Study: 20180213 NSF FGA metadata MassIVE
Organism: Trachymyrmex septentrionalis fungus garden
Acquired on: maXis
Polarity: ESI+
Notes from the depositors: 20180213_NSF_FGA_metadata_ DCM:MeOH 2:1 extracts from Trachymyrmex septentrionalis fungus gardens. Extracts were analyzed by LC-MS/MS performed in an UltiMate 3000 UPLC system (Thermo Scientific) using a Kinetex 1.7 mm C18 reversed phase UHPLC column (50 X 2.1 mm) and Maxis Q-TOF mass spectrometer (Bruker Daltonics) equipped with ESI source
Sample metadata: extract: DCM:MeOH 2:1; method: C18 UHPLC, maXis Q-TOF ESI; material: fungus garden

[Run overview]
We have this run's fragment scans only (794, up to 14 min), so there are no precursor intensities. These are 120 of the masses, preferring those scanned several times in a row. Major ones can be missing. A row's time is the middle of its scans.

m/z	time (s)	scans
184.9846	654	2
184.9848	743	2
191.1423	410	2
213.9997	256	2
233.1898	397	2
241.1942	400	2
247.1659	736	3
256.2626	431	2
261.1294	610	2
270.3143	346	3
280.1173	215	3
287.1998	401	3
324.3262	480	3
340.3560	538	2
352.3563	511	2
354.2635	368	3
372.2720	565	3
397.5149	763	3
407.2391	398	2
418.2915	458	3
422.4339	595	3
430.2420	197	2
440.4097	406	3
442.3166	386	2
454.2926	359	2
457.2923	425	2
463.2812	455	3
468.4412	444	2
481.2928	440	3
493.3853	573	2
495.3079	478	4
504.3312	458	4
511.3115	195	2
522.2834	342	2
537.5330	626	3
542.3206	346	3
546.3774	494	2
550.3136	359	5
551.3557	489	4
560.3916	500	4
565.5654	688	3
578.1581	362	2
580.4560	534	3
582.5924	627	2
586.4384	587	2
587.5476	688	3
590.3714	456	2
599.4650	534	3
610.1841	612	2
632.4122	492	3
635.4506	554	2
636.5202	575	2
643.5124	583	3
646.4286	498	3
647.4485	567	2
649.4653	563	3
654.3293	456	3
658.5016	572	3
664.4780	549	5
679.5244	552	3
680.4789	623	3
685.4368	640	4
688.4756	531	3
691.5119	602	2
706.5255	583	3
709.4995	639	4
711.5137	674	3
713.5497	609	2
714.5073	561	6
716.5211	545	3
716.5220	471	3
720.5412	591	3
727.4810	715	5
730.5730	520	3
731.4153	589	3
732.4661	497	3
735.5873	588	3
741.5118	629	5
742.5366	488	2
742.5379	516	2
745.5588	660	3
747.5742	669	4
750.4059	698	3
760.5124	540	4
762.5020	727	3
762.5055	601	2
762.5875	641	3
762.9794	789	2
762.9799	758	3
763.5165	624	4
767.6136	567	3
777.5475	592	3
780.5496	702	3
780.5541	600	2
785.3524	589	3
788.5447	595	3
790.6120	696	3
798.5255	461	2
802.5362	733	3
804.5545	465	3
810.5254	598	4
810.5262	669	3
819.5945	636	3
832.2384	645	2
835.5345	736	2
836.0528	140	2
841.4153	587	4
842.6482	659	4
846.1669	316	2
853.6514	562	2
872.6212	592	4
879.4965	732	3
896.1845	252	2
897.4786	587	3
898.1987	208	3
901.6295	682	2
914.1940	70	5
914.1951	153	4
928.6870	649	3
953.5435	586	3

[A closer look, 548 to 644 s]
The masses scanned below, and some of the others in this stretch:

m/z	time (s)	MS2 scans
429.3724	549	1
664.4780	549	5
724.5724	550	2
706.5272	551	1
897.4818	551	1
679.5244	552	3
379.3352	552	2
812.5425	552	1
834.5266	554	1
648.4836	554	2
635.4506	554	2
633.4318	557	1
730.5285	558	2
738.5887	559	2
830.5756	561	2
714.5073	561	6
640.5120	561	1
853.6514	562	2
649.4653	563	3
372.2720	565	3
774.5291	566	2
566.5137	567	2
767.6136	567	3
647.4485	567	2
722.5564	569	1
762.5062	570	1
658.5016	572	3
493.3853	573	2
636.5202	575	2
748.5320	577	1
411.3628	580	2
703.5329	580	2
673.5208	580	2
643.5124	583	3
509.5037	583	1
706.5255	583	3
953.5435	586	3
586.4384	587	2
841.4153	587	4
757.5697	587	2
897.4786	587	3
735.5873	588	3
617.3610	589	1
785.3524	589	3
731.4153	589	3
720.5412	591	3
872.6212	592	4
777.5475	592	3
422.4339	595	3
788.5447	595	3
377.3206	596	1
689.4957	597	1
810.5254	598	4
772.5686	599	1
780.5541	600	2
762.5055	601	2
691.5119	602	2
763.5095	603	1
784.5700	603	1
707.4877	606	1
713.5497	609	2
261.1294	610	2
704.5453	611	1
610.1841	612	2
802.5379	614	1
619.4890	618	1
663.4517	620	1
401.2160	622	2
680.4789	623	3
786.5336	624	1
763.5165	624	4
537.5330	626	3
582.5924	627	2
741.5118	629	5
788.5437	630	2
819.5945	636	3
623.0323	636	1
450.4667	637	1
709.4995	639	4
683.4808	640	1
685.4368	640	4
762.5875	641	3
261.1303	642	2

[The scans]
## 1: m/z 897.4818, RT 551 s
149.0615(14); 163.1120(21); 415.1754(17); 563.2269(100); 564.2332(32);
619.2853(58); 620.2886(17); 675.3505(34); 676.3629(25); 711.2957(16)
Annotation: Best ion formula, uncertain: C53H69O12+. Estimated probability 0.57.
Chance of each structure for C53H68O12 [M+H]+:
- CC(C)(C)c1cc(CCC(=O)OCC(COC(=O)CCc2ccc(O)cc2)(COC(=O)CCc2ccc(O)cc2)COC(=O)CCc2cc(C(C)(C)C)c(O)c(C(C)(C)C)c2)ccc1O (in silico) 0.14
- other 0.86
Fragment ions:
- 163.1120 C11H15O+
- 415.1754 C23H27O7+
- 563.2269 C32H35O9+
- 619.2853 C36H43O9+
- 675.3505 C40H51O9+

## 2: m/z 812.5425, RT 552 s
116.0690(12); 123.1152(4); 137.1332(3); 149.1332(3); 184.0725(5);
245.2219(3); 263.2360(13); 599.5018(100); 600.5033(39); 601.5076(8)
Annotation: Best ion formula, uncertain: C44H79NO10P+. Estimated probability 0.89.
Fragment ions:
- 116.0690 C5H10NO2+
- 123.1152 C9H15+
- 184.0725 C5H15NO4P+
- 263.2360 C18H31O+
- 599.5018 C39H67O4+

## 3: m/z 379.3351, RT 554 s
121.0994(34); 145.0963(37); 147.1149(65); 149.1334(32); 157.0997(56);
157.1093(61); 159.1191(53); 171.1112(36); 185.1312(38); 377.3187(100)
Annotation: The ion is C28H43+. A better scan would help confirm this. Much of the strong signal is not assigned to this ion.

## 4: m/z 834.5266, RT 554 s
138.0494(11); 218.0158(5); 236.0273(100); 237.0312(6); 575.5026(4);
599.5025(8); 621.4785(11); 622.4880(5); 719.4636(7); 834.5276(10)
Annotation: Ion C44H78NNaO10P+, likely [M+Na]+ of C44H78NO10P; structure open. Estimated probability 0.72.

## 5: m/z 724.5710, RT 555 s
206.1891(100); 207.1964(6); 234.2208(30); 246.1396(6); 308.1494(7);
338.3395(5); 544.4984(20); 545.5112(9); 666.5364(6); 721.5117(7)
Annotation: Tentatively the lipid HexCer 36:3;O2 (C42H77NO8, [M+H]+). Estimated probability 0.56.
Fragment ions:
- 206.1891 C14H24N+
- 234.2208 C16H28N+
- 308.1494 C16H22NO5+
- 338.3395 C22H44NO+

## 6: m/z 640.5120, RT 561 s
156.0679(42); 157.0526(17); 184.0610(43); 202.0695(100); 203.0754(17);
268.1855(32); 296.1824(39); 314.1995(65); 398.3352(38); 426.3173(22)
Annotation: Best ion formula, uncertain: C37H70NO7+. Estimated probability 0.57.
Fragment ions:
- 184.0610 C8H10NO4+
- 202.0695 C8H12NO5+
- 426.3173 C24H44NO5+

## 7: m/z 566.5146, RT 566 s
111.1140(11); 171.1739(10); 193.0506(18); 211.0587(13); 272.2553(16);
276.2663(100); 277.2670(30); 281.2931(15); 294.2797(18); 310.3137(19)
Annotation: Best ion formula, uncertain: C35H68NO4+.

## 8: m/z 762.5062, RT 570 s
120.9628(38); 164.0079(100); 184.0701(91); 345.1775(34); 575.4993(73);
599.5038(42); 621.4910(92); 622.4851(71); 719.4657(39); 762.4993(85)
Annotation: Best ion formula, uncertain: C41H74NNaO8P+. Estimated probability 0.86. Likely class: Glycerophospholipids. Another ion of the same compound would help confirm this.
Fragment ions:
- 164.0079 C2H8NNaO4P+
- 622.4851 C40H64NO4+
- 719.4657 C39H69NaO8P+
- 762.4993 C41H74NNaO8P+ (precursor)

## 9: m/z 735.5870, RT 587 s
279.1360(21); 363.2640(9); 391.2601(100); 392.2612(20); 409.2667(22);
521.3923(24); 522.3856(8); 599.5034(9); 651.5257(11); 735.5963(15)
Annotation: Best ion formula, uncertain: C43H79N2O7+. Estimated probability 0.59.
Fragment ions:
- 279.1360 C19H19O2+
- 363.2640 C21H35N2O3+
- 409.2667 C22H37N2O5+
- 521.3923 C30H53N2O5+
- 599.5034 C39H67O4+
- 651.5257 C38H71N2O6+

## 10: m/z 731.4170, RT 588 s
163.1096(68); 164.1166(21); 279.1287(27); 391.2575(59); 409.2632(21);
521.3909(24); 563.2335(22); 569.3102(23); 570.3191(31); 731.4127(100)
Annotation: Formula: undetermined. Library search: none.

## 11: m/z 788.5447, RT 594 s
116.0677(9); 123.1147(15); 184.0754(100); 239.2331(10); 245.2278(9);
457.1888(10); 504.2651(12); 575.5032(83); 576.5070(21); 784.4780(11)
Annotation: Best ion formula, uncertain: C42H79NO10P+. Estimated probability 0.82. Likely class: Glycerophospholipids.
Chance of each structure for C42H78NO10P [M+H]+:
- CCCCCC=CCC=CCCCCCCCC(=O)OC(COC(=O)CCCCCCCCCCCCCCC)COP(=O)(O)OCCNC(C)C(=O)O 0.14
- other 0.86
Fragment ions:
- 184.0754 C12H10NO+
- 245.2278 C18H29+
- 575.5032 C37H67O4+

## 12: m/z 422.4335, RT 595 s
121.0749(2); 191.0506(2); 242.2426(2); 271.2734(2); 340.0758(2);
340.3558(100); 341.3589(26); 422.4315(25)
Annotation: Best ion formula, uncertain: C28H56NO+. A better scan would help confirm this. Estimated probability 0.84.
Chance of each structure for C28H55NO [M+H]+:
- N-cyclohexyldocosanamide, CCCCCCCCCCCCCCCCCCCCCC(=O)NC1CCCCC1 0.11
- other 0.89
Fragment ions:
- 340.3558 C22H46NO+
- 422.4315 C28H56NO+ (precursor)

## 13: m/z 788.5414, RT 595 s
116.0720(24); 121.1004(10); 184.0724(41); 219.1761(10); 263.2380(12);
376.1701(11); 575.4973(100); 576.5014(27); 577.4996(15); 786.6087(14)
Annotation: Ion C42H79NO10P+, likely [M+H]+ of C42H78NO10P; structure open. Estimated probability 0.91. Likely class: Glycerophospholipids.
Fragment ions:
- 121.1004 C9H13+
- 184.0724 C5H15NO4P+
- 263.2380 C18H31O+

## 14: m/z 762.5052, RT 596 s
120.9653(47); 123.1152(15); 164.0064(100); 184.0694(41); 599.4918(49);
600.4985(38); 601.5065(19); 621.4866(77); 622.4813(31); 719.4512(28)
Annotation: Best ion formula, uncertain: C41H74NNaO8P+. Estimated probability 0.65.

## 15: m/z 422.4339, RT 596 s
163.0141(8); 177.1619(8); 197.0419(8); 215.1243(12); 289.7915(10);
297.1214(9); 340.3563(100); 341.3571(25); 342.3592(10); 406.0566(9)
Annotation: Ion C28H56NO+, likely [M+H]+ of C28H55NO; structure open. A better scan would help confirm this. Estimated probability 0.70.
Chance of each structure for C28H55NO [M+H]+:
- N-cyclohexyldocosanamide, CCCCCCCCCCCCCCCCCCCCCC(=O)NC1CCCCC1 0.28
- other 0.72
Fragment ions:
- 177.1619 C13H21+
- 340.3563 C22H46NO+

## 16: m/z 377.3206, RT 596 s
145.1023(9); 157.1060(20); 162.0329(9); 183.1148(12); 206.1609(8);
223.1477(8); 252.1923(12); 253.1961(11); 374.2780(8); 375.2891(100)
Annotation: Formula: undetermined. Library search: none.

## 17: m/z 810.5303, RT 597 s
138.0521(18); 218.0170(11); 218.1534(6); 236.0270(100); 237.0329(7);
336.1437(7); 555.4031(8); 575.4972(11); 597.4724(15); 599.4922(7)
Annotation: Comes out with scan 13, and the two masses fit one molecule, C42H78NO10P, as [M+H]+ there and [M+Na]+ here. The ion is then C42H78NNaO10P+.
Chance of each structure for C42H78NO10P [M+Na]+:
- CCCCCC=CCC=CCCCCCCCC(=O)OC(COC(=O)CCCCCCCCCCCCCCC)COP(=O)(O)OCCNC(C)C(=O)O 0.38
- other 0.62
Fragment ions:
- 138.0521 C5H9NNaO2+
- 218.0170 C5H10NNaO5P+
- 218.1534 C14H20NO+

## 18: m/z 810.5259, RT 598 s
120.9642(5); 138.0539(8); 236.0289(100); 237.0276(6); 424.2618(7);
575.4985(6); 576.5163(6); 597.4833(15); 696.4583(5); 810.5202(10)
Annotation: Appears at about the same time as scan 13, and together they fit one molecule, C42H78NO10P, as [M+H]+ there and [M+Na]+ here. The ion is then C42H78NNaO10P+.
Chance of each structure for C42H78NO10P [M+Na]+:
- CCCCCC=CCC=CCCCCCCCC(=O)OC(COC(=O)CCCCCCCCCCCCCCC)COP(=O)(O)OCCNC(C)C(=O)O 0.46
- other 0.54
Fragment ions:
- 138.0539 C7H8NO2+
- 236.0289 C5H12NNaO6P+
- 237.0276 C9H11NaO4P+
- 810.5202 C42H78NNaO10P+ (precursor)

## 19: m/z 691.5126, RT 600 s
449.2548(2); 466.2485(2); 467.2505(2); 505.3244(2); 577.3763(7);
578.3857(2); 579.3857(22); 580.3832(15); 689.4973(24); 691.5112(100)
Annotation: Best ion formula, uncertain: C39H72NaO8+. Another ion of the same compound would help confirm this.

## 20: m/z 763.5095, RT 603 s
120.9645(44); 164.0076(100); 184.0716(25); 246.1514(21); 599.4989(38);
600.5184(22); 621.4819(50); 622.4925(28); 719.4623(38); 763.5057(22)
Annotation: Best ion formula, uncertain: C43H73NO8P+. The selected precursor is its M+1 isotope peak.

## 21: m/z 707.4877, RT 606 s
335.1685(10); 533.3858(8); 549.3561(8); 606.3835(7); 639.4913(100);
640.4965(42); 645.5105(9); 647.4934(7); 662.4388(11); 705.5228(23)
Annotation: Best ion formula, uncertain: C37H72O10P+.
Fragment ions:
- 549.3561 C28H54O8P+

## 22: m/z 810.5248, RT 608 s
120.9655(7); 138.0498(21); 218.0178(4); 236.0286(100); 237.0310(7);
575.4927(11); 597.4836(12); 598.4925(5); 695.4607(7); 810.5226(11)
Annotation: This mass peaks at the same time as that of scan 13, and the two masses fit one molecule, C42H78NO10P, as [M+H]+ there and [M+Na]+ here. So this ion is probably C42H78NNaO10P+.
Chance of each structure for C42H78NO10P [M+Na]+:
- CCCCCC=CCC=CCCCCCCCC(=O)OC(COC(=O)CCCCCCCCCCCCCCC)COP(=O)(O)OCCNC(C)C(=O)O 0.46
- other 0.54
Fragment ions:
- 218.0178 C5H10NNaO5P+
- 236.0286 C5H12NNaO6P+
- 810.5226 C42H78NNaO10P+ (precursor)

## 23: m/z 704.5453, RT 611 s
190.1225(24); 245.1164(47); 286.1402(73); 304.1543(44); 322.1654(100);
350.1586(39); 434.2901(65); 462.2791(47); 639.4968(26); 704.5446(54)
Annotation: Formula candidates: C42H74NO7+, score 0.63. The first would be C42H73NO7 as [M+H]+. If C42H74NO7+: peaks explained: 639.4968 C41H67O5+, 434.2901 C25H40NO5+, 350.1586 C18H24NO6+, 322.1654 C17H24NO5+, 304.1543 C17H22NO4+, 245.1164 C15H17O3+, 190.1225 C12H16NO+. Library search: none.

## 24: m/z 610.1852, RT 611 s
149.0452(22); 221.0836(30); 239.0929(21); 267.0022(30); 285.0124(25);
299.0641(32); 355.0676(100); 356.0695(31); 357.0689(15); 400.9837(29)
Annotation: Reads as siloxane background ion. A better scan would help confirm this. Estimated probability 0.93.

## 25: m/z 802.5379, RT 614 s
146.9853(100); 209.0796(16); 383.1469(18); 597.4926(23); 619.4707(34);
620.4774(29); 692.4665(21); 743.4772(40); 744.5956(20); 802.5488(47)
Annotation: Tentatively the lipid PC 36:5 (C44H78NO8P, [M+Na]+). Another ion of the same compound would help confirm this. Estimated probability 0.69.

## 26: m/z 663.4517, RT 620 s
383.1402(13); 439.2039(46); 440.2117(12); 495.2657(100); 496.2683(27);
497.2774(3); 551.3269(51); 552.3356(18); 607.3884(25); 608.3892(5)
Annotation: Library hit: Tris(2,4-di-tert-butylphenyl)phosphate; C42H63O4P; [M+H]+; C(C)(C)(C)c1ccc(OP(=O)(Oc2ccc(C(C)(C)C)cc2C(C)(C)C)Oc2ccc(C(C)(C)C)cc2C(C)(C)C)c(C(C)(C)C)c1. No standard was run, so an isomer is possible. (Organic acids and derivatives / Organic phosphoric acids and derivatives).
Fragment ions:
- 383.1402 C22H24O4P+
- 439.2039 C26H32O4P+
- 495.2657 C30H40O4P+
- 497.2774 C30H42O4P+
- 551.3269 C34H48O4P+
- 607.3884 C38H56O4P+

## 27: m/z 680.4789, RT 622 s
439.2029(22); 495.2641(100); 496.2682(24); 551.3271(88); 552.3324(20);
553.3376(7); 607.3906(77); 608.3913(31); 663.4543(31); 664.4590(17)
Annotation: Appears at about the same time as scan 26, and together they fit one molecule, C42H63O4P, as [M+H]+ there and [M+NH4]+ here. [M+NH4]+ of C42H63O4P, probably Tris(2,4-di-tert-butylphenyl)phosphate, CC(C)(C)c1ccc(OP(=O)(Oc2ccc(C(C)(C)C)cc2C(C)(C)C)Oc2ccc(C(C)(C)C)cc2C(C)(C)C)c(C(C)(C)C)c1. Estimated probability 0.79. Likely class: Organic phosphoric acids and derivatives.
Chance of each structure for C42H63O4P [M+NH4]+:
- Tris(2,4-di-tert-butylphenyl)phosphate, CC(C)(C)c1ccc(OP(=O)(Oc2ccc(C(C)(C)C)cc2C(C)(C)C)Oc2ccc(C(C)(C)C)cc2C(C)(C)C)c(C(C)(C)C)c1 0.79
- other 0.21
Fragment ions:
- 439.2029 C26H32O4P+
- 495.2641 C30H40O4P+
- 551.3271 C34H48O4P+
- 607.3906 C38H56O4P+
- 663.4543 C42H64O4P+

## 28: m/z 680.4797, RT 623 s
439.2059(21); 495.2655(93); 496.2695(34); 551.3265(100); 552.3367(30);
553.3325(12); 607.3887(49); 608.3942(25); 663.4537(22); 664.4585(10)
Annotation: Comes out with scan 26, and the two masses fit one molecule, C42H63O4P, as [M+H]+ there and [M+NH4]+ here. [M+NH4]+ of C42H63O4P, probably Tris(2,4-di-tert-butylphenyl)phosphate, CC(C)(C)c1ccc(OP(=O)(Oc2ccc(C(C)(C)C)cc2C(C)(C)C)Oc2ccc(C(C)(C)C)cc2C(C)(C)C)c(C(C)(C)C)c1. Estimated probability 0.79. Likely class: Organic phosphoric acids and derivatives.
Chance of each structure for C42H63O4P [M+NH4]+:
- Tris(2,4-di-tert-butylphenyl)phosphate, CC(C)(C)c1ccc(OP(=O)(Oc2ccc(C(C)(C)C)cc2C(C)(C)C)Oc2ccc(C(C)(C)C)cc2C(C)(C)C)c(C(C)(C)C)c1 0.79
- other 0.21
Fragment ions:
- 439.2059 C26H32O4P+
- 495.2655 C30H40O4P+
- 551.3265 C34H48O4P+
- 607.3887 C38H56O4P+
- 663.4537 C42H64O4P+

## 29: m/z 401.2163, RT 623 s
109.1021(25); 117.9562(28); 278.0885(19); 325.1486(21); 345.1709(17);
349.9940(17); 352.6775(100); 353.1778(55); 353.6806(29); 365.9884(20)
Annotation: Low-mass fragments fit 109.1021 C8H13+. Formula: undetermined. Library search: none.

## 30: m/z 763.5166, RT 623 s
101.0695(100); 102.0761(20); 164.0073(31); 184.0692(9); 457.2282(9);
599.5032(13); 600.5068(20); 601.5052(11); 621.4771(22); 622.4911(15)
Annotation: Low-mass fragments fit 101.0695 C4H9N2O+. Formula: undetermined. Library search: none.

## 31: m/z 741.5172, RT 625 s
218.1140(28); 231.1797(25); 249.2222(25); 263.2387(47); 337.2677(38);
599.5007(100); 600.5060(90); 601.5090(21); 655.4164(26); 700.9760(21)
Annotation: Formula: undetermined. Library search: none.

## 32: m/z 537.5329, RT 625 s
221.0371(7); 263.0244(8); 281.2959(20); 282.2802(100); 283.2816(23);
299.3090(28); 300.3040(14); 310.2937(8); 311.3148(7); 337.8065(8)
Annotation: [M+H]+ of C34H68N2O2; a weak lead is N-[2-(hexadecanoylamino)ethyl]hexadecanamide, CCCCCCCCCCCCCCCC(=O)NCCNC(=O)CCCCCCCCCCCCCCC or something close to it. A better scan would help confirm this. Estimated probability 0.59.
Fragment ions:
- 281.2959 C18H37N2+
- 282.2802 C18H36NO+

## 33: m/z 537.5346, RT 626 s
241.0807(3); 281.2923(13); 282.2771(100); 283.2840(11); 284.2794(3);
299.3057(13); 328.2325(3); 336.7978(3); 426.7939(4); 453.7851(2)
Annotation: [M+H]+ of C34H68N2O2; a weak lead is N-[2-(hexadecanoylamino)ethyl]hexadecanamide, CCCCCCCCCCCCCCCC(=O)NCCNC(=O)CCCCCCCCCCCCCCC or something close to it. Estimated probability 0.65. Likely class: Fatty Acyls.
Fragment ions:
- 281.2923 C18H37N2+
- 282.2771 C18H36NO+
- 299.3057 C18H39N2O+

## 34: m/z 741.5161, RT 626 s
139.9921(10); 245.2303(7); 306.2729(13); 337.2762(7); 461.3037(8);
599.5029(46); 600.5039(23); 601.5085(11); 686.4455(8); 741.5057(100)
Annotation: Tentatively the lipid PE 34:1 (C39H76NO8P, [M+Na]+). The selected precursor is its M+1 isotope peak. Estimated probability 0.57.

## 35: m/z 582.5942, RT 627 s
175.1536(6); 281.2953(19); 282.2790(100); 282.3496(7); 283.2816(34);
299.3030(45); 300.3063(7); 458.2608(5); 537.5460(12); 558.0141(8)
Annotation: Best ion formula, uncertain: C36H76N3O2+. A better scan would help confirm this. Estimated probability 0.69.
Chance of each structure for C36H72N2O2 [M+NH4]+:
- N-[2-(hexadecanoylamino)ethyl]octadecanamide, CCCCCCCCCCCCCCCCCC(=O)NCCNC(=O)CCCCCCCCCCCCCCC 0.30
- other 0.70
Fragment ions:
- 281.2953 C18H37N2+
- 282.2790 C18H36NO+
- 299.3030 C18H39N2O+

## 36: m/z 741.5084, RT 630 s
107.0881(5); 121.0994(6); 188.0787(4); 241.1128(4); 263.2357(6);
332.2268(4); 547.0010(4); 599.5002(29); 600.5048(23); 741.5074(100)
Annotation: Best ion formula, uncertain: C41H74O9P+.
Fragment ions:
- 263.2357 C18H31O+
- 599.5002 C39H67O4+
- 741.5074 C41H74O9P+ (precursor)

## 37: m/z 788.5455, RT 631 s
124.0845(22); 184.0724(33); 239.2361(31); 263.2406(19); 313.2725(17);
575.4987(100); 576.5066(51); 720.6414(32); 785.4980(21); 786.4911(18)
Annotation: Best ion formula, uncertain: C42H79NO10P+. Estimated probability 0.77. Likely class: Glycerophospholipids.
Chance of each structure for C42H78NO10P [M+H]+:
- CCCCCC=CCC=CCCCCCCCC(=O)OC(COC(=O)CCCCCCCCCCCCCCC)COP(=O)(O)OCCNC(C)C(=O)O 0.10
- other 0.90
Fragment ions:
- 184.0724 C5H15NO4P+
- 239.2361 C16H31O+
- 313.2725 C19H37O3+
- 576.5066 C33H71NO4P+

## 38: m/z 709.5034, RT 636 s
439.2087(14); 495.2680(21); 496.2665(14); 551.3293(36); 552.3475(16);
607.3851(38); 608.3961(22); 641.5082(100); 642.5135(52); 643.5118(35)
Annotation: Best ion formula, uncertain: C37H74O10P+. Another ion of the same compound would help confirm this.

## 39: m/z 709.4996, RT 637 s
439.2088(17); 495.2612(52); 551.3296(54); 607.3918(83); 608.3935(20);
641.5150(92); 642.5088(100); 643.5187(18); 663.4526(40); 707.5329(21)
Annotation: Best ion formula, uncertain: C37H74O10P+. Another ion of the same compound would help confirm this.

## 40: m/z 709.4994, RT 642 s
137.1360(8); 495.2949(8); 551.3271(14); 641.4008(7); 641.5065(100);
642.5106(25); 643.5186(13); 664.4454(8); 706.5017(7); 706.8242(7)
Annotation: Best ion formula, uncertain: C37H74O10P+.

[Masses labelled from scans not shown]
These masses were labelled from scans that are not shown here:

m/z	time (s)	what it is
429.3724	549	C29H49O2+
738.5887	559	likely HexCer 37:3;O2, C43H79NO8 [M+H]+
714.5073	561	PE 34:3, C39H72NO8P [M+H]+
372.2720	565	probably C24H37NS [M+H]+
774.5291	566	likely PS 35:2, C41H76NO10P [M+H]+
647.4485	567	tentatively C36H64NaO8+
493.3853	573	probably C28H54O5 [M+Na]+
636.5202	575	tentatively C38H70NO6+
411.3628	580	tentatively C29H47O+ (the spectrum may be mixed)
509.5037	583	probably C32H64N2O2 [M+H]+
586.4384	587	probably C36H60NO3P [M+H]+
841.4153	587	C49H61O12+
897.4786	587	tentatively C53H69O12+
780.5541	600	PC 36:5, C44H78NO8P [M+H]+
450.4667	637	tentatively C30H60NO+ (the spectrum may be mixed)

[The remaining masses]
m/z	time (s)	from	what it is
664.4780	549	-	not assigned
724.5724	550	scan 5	tentatively HexCer 36:3;O2, C42H77NO8 [M+H]+
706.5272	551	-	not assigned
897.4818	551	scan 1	tentatively C53H69O12+
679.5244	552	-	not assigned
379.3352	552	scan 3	probably C28H43+ (the spectrum may be mixed)
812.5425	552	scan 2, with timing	probably [M+H]+ of the molecule that gives 834.5266 (C44H78NO10P)
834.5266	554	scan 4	probably C44H78NO10P [M+Na]+
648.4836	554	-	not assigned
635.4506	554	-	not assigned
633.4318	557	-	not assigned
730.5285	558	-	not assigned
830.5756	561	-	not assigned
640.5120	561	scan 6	tentatively C37H70NO7+
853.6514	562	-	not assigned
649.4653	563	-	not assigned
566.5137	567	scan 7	tentatively C35H68NO4+
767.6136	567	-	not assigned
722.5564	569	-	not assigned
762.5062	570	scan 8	tentatively C41H74NNaO8P+
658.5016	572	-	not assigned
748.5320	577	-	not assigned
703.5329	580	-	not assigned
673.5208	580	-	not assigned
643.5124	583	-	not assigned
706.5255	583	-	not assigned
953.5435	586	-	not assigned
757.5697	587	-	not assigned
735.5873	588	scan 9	tentatively C43H79N2O7+
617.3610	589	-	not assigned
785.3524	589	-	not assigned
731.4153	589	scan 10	not assigned
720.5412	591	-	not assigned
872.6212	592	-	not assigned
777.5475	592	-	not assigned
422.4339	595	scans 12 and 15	probably C28H55NO [M+H]+
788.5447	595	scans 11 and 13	probably C42H78NO10P [M+H]+
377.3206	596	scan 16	not assigned
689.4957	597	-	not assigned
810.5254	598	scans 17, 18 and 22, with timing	probably [M+Na]+ of the molecule that gives 788.5447 (C42H78NO10P)
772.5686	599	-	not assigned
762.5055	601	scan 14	tentatively C41H74NNaO8P+
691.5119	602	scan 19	tentatively C39H72NaO8+
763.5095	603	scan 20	perhaps an isotope peak of C43H73NO8P+
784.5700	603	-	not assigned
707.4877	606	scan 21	tentatively C37H72O10P+
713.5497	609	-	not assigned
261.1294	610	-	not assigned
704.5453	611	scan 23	not assigned
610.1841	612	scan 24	probably a siloxane background ion
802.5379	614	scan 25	tentatively PC 36:5, C44H78NO8P [M+Na]+
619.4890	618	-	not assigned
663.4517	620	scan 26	putatively Tris(2,4-di-tert-butylphenyl)phosphate, C42H63O4P [M+H]+, usually a lab contaminant
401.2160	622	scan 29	not assigned
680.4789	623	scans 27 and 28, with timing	probably [M+NH4]+ of the molecule that gives 663.4517 (putatively Tris(2,4-di-tert-butylphenyl)phosphate), usually a lab contaminant
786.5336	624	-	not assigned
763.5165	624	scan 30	not assigned
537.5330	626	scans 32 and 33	tentatively N-[2-(hexadecanoylamino)ethyl]hexadecanamide or an isomer, C34H68N2O2 [M+H]+, usually a lab contaminant
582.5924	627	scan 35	tentatively C36H76N3O2+
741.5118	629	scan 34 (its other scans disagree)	perhaps an isotope peak of C39H76NNaO8P+
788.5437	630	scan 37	tentatively C42H79NO10P+
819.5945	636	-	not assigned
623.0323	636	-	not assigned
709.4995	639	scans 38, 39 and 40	tentatively C37H74O10P+
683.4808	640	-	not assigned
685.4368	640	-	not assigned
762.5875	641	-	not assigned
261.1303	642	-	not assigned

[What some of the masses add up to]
- At 554 s, 2 masses probably come from one molecule, C44H78NO10P: 834.5266 [M+Na]+ and 812.5425 [M+H]+.
- At 595 s, 2 masses probably come from one molecule, C42H78NO10P: 788.5447 [M+H]+ and 810.5254 [M+Na]+.
- At 620 s, 2 masses probably come from one molecule, putatively Tris(2,4-di-tert-butylphenyl)phosphate (C42H63O4P), usually a lab contaminant: 663.4517 [M+H]+ and 680.4789 [M+NH4]+.